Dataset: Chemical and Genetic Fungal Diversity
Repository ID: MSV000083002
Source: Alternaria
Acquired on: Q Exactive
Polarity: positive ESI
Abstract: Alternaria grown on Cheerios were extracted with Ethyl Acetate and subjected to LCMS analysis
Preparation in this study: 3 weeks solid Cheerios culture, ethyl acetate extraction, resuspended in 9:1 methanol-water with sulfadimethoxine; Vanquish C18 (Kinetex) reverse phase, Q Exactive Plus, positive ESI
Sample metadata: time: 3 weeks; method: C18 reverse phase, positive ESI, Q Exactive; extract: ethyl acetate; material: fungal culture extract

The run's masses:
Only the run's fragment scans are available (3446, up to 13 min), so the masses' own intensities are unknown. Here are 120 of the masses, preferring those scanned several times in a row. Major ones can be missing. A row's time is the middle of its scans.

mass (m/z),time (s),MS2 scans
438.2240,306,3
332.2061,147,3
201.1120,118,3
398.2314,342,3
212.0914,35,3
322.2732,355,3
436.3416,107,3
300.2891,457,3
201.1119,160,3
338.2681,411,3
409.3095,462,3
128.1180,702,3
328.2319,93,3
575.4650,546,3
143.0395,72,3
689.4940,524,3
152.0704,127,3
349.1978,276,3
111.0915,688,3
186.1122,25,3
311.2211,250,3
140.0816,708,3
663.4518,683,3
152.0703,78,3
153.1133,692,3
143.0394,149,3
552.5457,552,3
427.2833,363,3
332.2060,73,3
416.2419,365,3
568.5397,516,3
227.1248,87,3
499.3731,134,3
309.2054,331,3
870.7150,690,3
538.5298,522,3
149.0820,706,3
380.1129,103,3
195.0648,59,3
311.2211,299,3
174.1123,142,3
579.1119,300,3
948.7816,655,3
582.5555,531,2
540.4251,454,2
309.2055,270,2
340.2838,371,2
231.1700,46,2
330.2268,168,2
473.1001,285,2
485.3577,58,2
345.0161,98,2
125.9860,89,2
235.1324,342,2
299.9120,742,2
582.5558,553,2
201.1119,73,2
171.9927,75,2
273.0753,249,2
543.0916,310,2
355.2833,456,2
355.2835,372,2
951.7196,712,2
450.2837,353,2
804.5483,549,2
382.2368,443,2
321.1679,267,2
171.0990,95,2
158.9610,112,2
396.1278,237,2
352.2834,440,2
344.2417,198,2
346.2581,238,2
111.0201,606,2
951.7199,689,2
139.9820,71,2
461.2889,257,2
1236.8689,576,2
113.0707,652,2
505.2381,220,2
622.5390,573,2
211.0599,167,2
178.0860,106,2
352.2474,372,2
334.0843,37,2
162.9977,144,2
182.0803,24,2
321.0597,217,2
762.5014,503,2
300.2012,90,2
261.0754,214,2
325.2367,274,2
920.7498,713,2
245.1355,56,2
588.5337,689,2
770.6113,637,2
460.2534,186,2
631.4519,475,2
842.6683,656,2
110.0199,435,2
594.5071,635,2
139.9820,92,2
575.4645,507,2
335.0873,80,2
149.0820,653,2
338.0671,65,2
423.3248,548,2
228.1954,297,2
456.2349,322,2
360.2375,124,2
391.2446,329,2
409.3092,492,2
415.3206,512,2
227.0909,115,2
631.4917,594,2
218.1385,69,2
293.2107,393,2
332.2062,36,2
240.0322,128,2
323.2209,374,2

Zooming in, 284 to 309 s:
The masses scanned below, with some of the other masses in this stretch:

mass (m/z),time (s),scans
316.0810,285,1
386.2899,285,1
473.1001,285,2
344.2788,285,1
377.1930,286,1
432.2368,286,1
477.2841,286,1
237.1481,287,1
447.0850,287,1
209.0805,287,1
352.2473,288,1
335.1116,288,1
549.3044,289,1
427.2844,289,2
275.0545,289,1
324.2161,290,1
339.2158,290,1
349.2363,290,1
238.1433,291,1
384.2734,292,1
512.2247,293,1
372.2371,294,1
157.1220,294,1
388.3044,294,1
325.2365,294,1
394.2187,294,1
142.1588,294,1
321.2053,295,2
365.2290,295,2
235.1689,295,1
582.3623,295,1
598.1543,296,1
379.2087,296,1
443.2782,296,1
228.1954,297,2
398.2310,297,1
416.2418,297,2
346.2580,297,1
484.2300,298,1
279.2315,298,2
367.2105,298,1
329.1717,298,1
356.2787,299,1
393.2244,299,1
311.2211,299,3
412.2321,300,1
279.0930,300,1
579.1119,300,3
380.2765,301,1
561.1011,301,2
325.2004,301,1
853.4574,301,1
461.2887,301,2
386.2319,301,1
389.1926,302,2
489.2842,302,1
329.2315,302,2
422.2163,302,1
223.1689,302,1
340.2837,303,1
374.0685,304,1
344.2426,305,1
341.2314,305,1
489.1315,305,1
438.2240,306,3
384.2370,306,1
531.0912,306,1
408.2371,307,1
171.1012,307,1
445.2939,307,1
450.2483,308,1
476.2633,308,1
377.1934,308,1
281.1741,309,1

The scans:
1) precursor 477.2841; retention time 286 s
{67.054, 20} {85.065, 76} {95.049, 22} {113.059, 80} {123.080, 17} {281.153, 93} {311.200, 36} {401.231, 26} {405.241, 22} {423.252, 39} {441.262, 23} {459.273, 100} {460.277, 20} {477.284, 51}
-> Assigned product ions: 459.273 C27H39O6+, 423.252 C27H35O4+, 113.059 C6H9O2+, 85.065 C5H9O+. Ion formula C27H41O7+; adduct and structure open.

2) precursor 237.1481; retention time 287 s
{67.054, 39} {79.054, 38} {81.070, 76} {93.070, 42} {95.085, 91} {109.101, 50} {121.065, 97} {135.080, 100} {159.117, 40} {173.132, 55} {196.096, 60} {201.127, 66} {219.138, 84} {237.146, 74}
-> Peaks explained: 135.080 C9H11O+, 121.065 C8H9O+, 95.085 C7H11+. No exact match. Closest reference: FA 18:2;O3 ([M+H-2H2O]+ 293.2111), shifted by -56.0626 (-C4H8). Ion formula C14H21O3+. Treat the relationship as a lead only.

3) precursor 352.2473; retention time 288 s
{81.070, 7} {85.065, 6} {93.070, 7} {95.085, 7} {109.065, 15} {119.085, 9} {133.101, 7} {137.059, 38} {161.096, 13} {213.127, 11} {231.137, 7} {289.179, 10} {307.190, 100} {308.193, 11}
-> Assigned ions: 307.190 C18H27O4+, 137.059 C8H9O2+, 109.065 C7H9O+. Ion C20H34NO4+, likely [M+NH4]+ of C20H30O4; structure open.

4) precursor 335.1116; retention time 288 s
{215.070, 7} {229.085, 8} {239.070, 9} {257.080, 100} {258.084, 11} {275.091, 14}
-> Peaks explained: 275.091 C15H15O5+, 257.080 C15H13O4+. Ion C17H19O7+, likely [M+H]+ of C17H18O7; structure open.

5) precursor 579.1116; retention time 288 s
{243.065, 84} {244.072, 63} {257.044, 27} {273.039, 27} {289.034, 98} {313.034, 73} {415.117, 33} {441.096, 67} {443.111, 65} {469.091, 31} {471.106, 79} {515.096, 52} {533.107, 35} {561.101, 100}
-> Fragment formulas: 561.101 C29H21O12+, 471.106 C27H19O8+, 289.034 C14H9O7+, 243.065 C14H11O4+. Ion C29H23O13+, likely [M+H]+ of C29H22O13; structure open.

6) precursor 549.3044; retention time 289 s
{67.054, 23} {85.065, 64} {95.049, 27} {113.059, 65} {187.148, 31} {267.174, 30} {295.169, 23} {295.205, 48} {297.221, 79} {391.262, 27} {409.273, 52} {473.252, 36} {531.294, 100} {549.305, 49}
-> Fragment formulas: 531.294 C30H43O8+, 297.221 C21H29O+, 113.059 C6H9O2+. Ion formula C30H45O9+; adduct and structure open. Likely class: Steroids and steroid derivatives.

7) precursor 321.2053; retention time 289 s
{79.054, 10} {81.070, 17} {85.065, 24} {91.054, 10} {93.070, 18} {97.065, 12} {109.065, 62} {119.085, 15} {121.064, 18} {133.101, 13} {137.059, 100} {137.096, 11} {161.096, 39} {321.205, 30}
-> Assigned ions: 161.096 C11H13O+, 137.059 C8H9O2+, 109.065 C7H9O+, 85.065 C5H9O+. Ion formula C19H29O4+; adduct and structure open.

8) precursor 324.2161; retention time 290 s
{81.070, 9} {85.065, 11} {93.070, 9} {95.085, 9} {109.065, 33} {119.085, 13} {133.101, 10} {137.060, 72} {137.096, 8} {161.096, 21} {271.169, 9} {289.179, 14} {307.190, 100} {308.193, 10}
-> Peaks explained: 307.190 C18H27O4+, 137.060 C8H9O2+, 109.065 C7H9O+. Ion C18H30NO4+, likely [M+NH4]+ of C18H26O4; structure open.

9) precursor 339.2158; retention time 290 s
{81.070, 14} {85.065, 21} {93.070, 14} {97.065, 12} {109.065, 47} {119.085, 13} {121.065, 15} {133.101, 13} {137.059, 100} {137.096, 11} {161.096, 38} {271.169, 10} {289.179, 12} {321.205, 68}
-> Ion formula C19H31O5+; adduct and structure open.

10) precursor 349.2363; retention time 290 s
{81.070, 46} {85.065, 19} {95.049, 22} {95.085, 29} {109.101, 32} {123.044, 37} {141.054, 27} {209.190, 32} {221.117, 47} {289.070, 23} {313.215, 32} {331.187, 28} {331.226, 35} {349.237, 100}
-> Ion formula C21H33O4+; adduct and structure open. Likely class: Prenol lipids.

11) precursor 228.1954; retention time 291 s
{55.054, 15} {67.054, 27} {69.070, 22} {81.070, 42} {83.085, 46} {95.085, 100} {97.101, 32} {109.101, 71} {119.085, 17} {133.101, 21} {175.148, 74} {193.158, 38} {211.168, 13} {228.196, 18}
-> Fragment formulas: 175.148 C13H19+, 109.101 C8H13+, 95.085 C7H11+, 83.085 C6H11+. Ion formula C13H26NO2+; adduct and structure open.

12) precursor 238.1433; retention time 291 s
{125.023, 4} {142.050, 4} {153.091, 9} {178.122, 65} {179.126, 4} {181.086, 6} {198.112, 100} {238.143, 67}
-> Fragment formulas: 198.112 C10H16NO3+, 178.122 C11H16NO+, 153.091 C9H13O2+. Ion formula C13H20NO3+; adduct and structure open.

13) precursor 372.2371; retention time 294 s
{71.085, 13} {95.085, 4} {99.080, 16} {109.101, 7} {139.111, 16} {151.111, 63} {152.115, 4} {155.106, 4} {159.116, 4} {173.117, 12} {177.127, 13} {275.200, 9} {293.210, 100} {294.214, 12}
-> Ion formula C19H34NO6+; adduct and structure open. This ion alone may not settle the call.

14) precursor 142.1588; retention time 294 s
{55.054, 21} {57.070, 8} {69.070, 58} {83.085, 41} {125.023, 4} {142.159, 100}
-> Assigned product ions: 83.085 C6H11+, 69.070 C5H9+, 57.070 C4H9+, 55.054 C4H7+. Ion formula C9H20N+; adduct and structure open.

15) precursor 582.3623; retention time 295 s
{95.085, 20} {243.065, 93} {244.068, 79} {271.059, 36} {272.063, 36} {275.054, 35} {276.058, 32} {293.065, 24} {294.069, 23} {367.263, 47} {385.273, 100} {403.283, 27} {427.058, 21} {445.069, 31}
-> Assigned ions: 385.273 C25H37O3+, 243.065 C14H11O4+. Ion C31H52NO9+, likely [M+NH4]+ of C31H48O9; structure open.

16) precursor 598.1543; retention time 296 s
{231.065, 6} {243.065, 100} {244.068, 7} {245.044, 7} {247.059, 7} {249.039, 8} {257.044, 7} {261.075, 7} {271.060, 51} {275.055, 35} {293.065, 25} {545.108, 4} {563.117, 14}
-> Assigned ions: 271.060 C15H11O5+, 243.065 C14H11O4+. Ion C29H28NO13+, likely [M+NH4]+ of C29H24O13; structure open.

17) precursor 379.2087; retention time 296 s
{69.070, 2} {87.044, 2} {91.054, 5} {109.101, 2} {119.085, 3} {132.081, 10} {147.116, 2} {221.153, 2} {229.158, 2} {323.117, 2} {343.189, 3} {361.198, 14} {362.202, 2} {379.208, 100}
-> Ion formula C19H32NaO6+; adduct and structure open. This ion alone may not settle the call.

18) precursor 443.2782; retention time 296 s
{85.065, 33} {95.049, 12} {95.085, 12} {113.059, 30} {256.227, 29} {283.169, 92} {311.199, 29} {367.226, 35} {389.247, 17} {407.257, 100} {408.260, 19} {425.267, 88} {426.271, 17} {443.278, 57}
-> Fragment formulas: 425.267 C27H37O4+, 407.257 C27H35O3+, 283.169 C19H23O2+. Ion formula C27H39O5+; adduct and structure open.

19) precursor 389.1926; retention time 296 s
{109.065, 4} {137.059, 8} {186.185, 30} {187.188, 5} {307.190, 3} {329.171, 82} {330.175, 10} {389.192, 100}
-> Peaks explained: 329.171 C18H26NaO4+, 137.059 C8H9O2+, 109.065 C7H9O+. Ion C20H30NaO6+, likely [M+Na]+ of C20H30O6; structure open.
Possible structures for C20H30O6 [M+Na]+ (probability):
CC=CC(CC1C(=O)C=CC1(O)CCCCCCCC(=O)O)OC(C)=O, p=0.18
CCC1=C(COC(C)=O)C(=O)C(C)(C=C(C)C(OC(C)=O)C(C)CC)O1, p=0.10
other, p=0.72

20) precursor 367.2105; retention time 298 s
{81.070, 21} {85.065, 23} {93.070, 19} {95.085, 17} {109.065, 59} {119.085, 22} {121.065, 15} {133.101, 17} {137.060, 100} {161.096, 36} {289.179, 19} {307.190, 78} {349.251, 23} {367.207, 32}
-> Appears at about the same time as scan 19, and the two masses fit one molecule, C20H30O6, as [M+Na]+ there and [M+H]+ here. So this ion is probably C20H31O6+.

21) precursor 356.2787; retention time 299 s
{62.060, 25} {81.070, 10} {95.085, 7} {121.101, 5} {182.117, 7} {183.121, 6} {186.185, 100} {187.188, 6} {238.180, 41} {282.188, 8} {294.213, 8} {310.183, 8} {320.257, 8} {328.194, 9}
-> Peaks explained: 238.180 C14H24NO2+, 186.185 C11H24NO+. Ion C20H38NO4+, likely [M+H]+ of C20H37NO4; structure open.

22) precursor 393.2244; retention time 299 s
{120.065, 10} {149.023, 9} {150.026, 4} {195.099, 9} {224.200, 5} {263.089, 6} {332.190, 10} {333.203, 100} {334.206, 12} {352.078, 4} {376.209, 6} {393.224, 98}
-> Peaks explained: 333.203 C18H30NaO4+, 263.089 C12H16NaO5+, 195.099 C9H16NaO3+, 149.023 C8H5O3+. Ion C20H34NaO6+, likely [M+Na]+ of C20H34O6; structure open.

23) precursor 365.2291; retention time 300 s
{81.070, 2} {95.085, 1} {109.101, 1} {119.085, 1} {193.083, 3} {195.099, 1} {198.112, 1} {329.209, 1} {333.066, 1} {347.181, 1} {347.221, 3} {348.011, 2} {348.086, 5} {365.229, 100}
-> Fragments with one fitting formula: 119.085 C9H11+, 109.101 C8H13+, 95.085 C7H11+, 81.070 C6H9+.

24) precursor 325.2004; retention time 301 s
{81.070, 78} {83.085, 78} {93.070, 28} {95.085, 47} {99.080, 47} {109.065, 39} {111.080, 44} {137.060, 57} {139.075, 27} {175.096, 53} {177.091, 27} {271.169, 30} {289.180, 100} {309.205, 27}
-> Fragment formulas: 289.180 C18H25O3+, 83.085 C6H11+, 81.070 C6H9+. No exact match. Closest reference: FA 18:2;O3 ([M+H-H2O]+ 311.2217), shifted by +13.9793 (+O -H2). That gives C18H29O5+. Treat the relationship as a lead only.

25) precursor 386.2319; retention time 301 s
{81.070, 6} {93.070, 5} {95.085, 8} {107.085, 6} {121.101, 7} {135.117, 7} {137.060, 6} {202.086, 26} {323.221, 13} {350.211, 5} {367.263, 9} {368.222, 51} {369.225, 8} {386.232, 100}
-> Fragments: 368.222 C23H30NO3+, 202.086 C12H12NO2+. Ion formula C23H32NO4+; adduct and structure open.

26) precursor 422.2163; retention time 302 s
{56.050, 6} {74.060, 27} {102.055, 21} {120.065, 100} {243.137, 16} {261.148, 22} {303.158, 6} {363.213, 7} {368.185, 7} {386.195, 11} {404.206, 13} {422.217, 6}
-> Ion C22H32NO7+, likely [M+H]+ of C22H31NO7; structure open. Likely class: Carboxylic acids and derivatives.

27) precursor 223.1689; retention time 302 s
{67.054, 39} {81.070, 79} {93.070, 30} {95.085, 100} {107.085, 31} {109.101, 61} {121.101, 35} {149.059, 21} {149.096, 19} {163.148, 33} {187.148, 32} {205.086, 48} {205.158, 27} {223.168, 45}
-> Fragment formulas: 95.085 C7H11+, 81.070 C6H9+. Ion formula C14H23O2+; adduct and structure open.

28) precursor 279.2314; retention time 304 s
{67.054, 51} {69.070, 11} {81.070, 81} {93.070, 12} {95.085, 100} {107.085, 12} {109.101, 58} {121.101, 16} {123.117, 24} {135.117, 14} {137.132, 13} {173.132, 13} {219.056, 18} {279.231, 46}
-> Assigned product ions: 95.085 C7H11+, 81.070 C6H9+. Ion formula C18H31O2+; adduct and structure open. Likely class: Fatty Acyls.

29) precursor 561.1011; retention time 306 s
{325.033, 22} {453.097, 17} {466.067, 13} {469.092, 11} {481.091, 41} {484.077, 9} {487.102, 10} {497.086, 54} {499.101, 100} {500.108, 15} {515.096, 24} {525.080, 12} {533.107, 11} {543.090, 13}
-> This mass peaks at the same time as that of scan 5, and together they fit one molecule, C29H22O13, as [M+H]+ there and [M+H-H2O]+ here. The ion is then C29H21O12+.
Possible structures for C29H20O12 [M+H]+ (probability):
Verrulactone E, COc1cc(O)c2c(c1)C1=CC(=O)C3(O)c4c(OC)cc(O)c5c(=O)oc6cc(O)c(O)c(c6c45)C3C1(C)OC2=O, p=0.08
Alternarlactone B, COc1cc(O)c2c(c1)C1=CC(=O)C3(O)Oc4c(O)cc5oc(=O)c6c(O)cc(OC)cc6c5c4C3C1(C)OC2=O, p=0.03
other, p=0.89

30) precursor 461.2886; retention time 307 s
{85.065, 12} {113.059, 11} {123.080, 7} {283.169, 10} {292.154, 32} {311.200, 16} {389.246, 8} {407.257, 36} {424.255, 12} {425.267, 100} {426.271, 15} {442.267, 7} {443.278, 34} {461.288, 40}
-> Ion formula C27H41O6+; adduct and structure open.

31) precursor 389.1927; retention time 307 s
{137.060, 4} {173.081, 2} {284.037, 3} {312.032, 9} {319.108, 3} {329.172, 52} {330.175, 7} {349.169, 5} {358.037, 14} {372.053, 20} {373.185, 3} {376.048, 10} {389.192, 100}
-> Ion formula C20H30NaO6+; adduct and structure open. This scan alone may not settle the call.

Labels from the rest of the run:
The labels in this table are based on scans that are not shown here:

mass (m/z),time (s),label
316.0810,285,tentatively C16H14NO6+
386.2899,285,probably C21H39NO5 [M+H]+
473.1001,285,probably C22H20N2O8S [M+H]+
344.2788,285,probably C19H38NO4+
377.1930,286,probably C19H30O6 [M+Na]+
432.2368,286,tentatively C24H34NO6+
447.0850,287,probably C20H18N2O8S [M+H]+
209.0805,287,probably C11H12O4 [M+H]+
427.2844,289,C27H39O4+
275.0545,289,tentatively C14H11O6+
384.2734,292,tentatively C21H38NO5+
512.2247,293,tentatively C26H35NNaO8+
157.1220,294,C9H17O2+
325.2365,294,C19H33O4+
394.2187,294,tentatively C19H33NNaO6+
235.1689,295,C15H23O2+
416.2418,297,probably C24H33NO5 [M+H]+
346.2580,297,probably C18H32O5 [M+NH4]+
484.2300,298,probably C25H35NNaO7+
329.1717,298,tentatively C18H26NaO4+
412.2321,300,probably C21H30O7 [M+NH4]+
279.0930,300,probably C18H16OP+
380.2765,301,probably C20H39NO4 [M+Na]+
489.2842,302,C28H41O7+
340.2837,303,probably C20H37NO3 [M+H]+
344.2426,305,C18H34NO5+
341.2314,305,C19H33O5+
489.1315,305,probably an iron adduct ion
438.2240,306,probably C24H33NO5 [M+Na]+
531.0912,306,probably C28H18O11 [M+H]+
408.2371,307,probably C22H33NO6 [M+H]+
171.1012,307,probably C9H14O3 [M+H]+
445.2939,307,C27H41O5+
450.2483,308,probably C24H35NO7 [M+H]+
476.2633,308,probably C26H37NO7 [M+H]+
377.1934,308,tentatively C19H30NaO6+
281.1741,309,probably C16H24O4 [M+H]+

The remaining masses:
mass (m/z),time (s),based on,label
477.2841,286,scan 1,C27H41O7+
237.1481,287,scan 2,C14H21O3+
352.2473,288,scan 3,probably C20H30O4 [M+NH4]+
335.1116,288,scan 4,probably C17H18O7 [M+H]+
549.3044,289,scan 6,C30H45O9+
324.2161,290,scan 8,probably C18H26O4 [M+NH4]+
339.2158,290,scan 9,C19H31O5+
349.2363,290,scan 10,C21H33O4+
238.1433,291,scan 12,C13H20NO3+
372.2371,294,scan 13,probably C19H34NO6+
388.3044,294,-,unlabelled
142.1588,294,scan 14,C9H20N+
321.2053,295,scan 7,C19H29O4+
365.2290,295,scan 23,unlabelled
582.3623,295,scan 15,probably C31H48O9 [M+NH4]+
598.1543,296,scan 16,probably C29H24O13 [M+NH4]+
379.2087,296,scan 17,probably C19H32NaO6+
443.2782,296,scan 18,C27H39O5+
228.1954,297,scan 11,C13H26NO2+
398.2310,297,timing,probably [M+H-H2O]+ of the molecule that gives 416.2418 (C24H33NO5)
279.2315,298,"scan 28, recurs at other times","C18H31O2+ (perhaps background, or a peak's tail)"
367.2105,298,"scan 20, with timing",probably [M+H]+ of the molecule that gives 389.1926 (C20H30O6)
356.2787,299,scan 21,probably C20H37NO4 [M+H]+
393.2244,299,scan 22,probably C20H34O6 [M+Na]+
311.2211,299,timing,probably [M+H-H2O]+ of the molecule that gives 346.2580 (C18H32O5)
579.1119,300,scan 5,probably C29H22O13 [M+H]+
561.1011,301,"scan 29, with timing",probably [M+H-H2O]+ of the molecule that gives 579.1119 (C29H22O13)
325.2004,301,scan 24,C18H29O5+
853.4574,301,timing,probably [2M+Na]+ of the molecule that gives 416.2418 (C24H33NO5)
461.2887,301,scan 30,C27H41O6+
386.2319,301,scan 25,C23H32NO4+
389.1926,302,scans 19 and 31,probably C20H30O6 [M+Na]+
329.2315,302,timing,probably [M+H]+ of the molecule that gives 346.2580 (C18H32O5)
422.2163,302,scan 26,probably C22H31NO7 [M+H]+
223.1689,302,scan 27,C14H23O2+
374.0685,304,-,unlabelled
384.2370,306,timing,probably [M+NH4]+ of the molecule that gives 389.1926 (C20H30O6)

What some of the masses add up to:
- At 297 s, 3 masses probably come from one molecule, C24H33NO5: 416.2418 [M+H]+, 398.2310 [M+H-H2O]+ and 853.4574 [2M+Na]+.
- At 297 s, 3 masses probably come from one molecule, C18H32O5: 346.2580 [M+NH4]+, 329.2315 [M+H]+ and 311.2211 [M+H-H2O]+.
- At 300 s, 2 masses probably come from one molecule, C29H22O13: 579.1119 [M+H]+ and 561.1011 [M+H-H2O]+.
- At 302 s, 3 masses probably come from one molecule, C20H30O6: 389.1926 [M+Na]+, 367.2105 [M+H]+ and 384.2370 [M+NH4]+.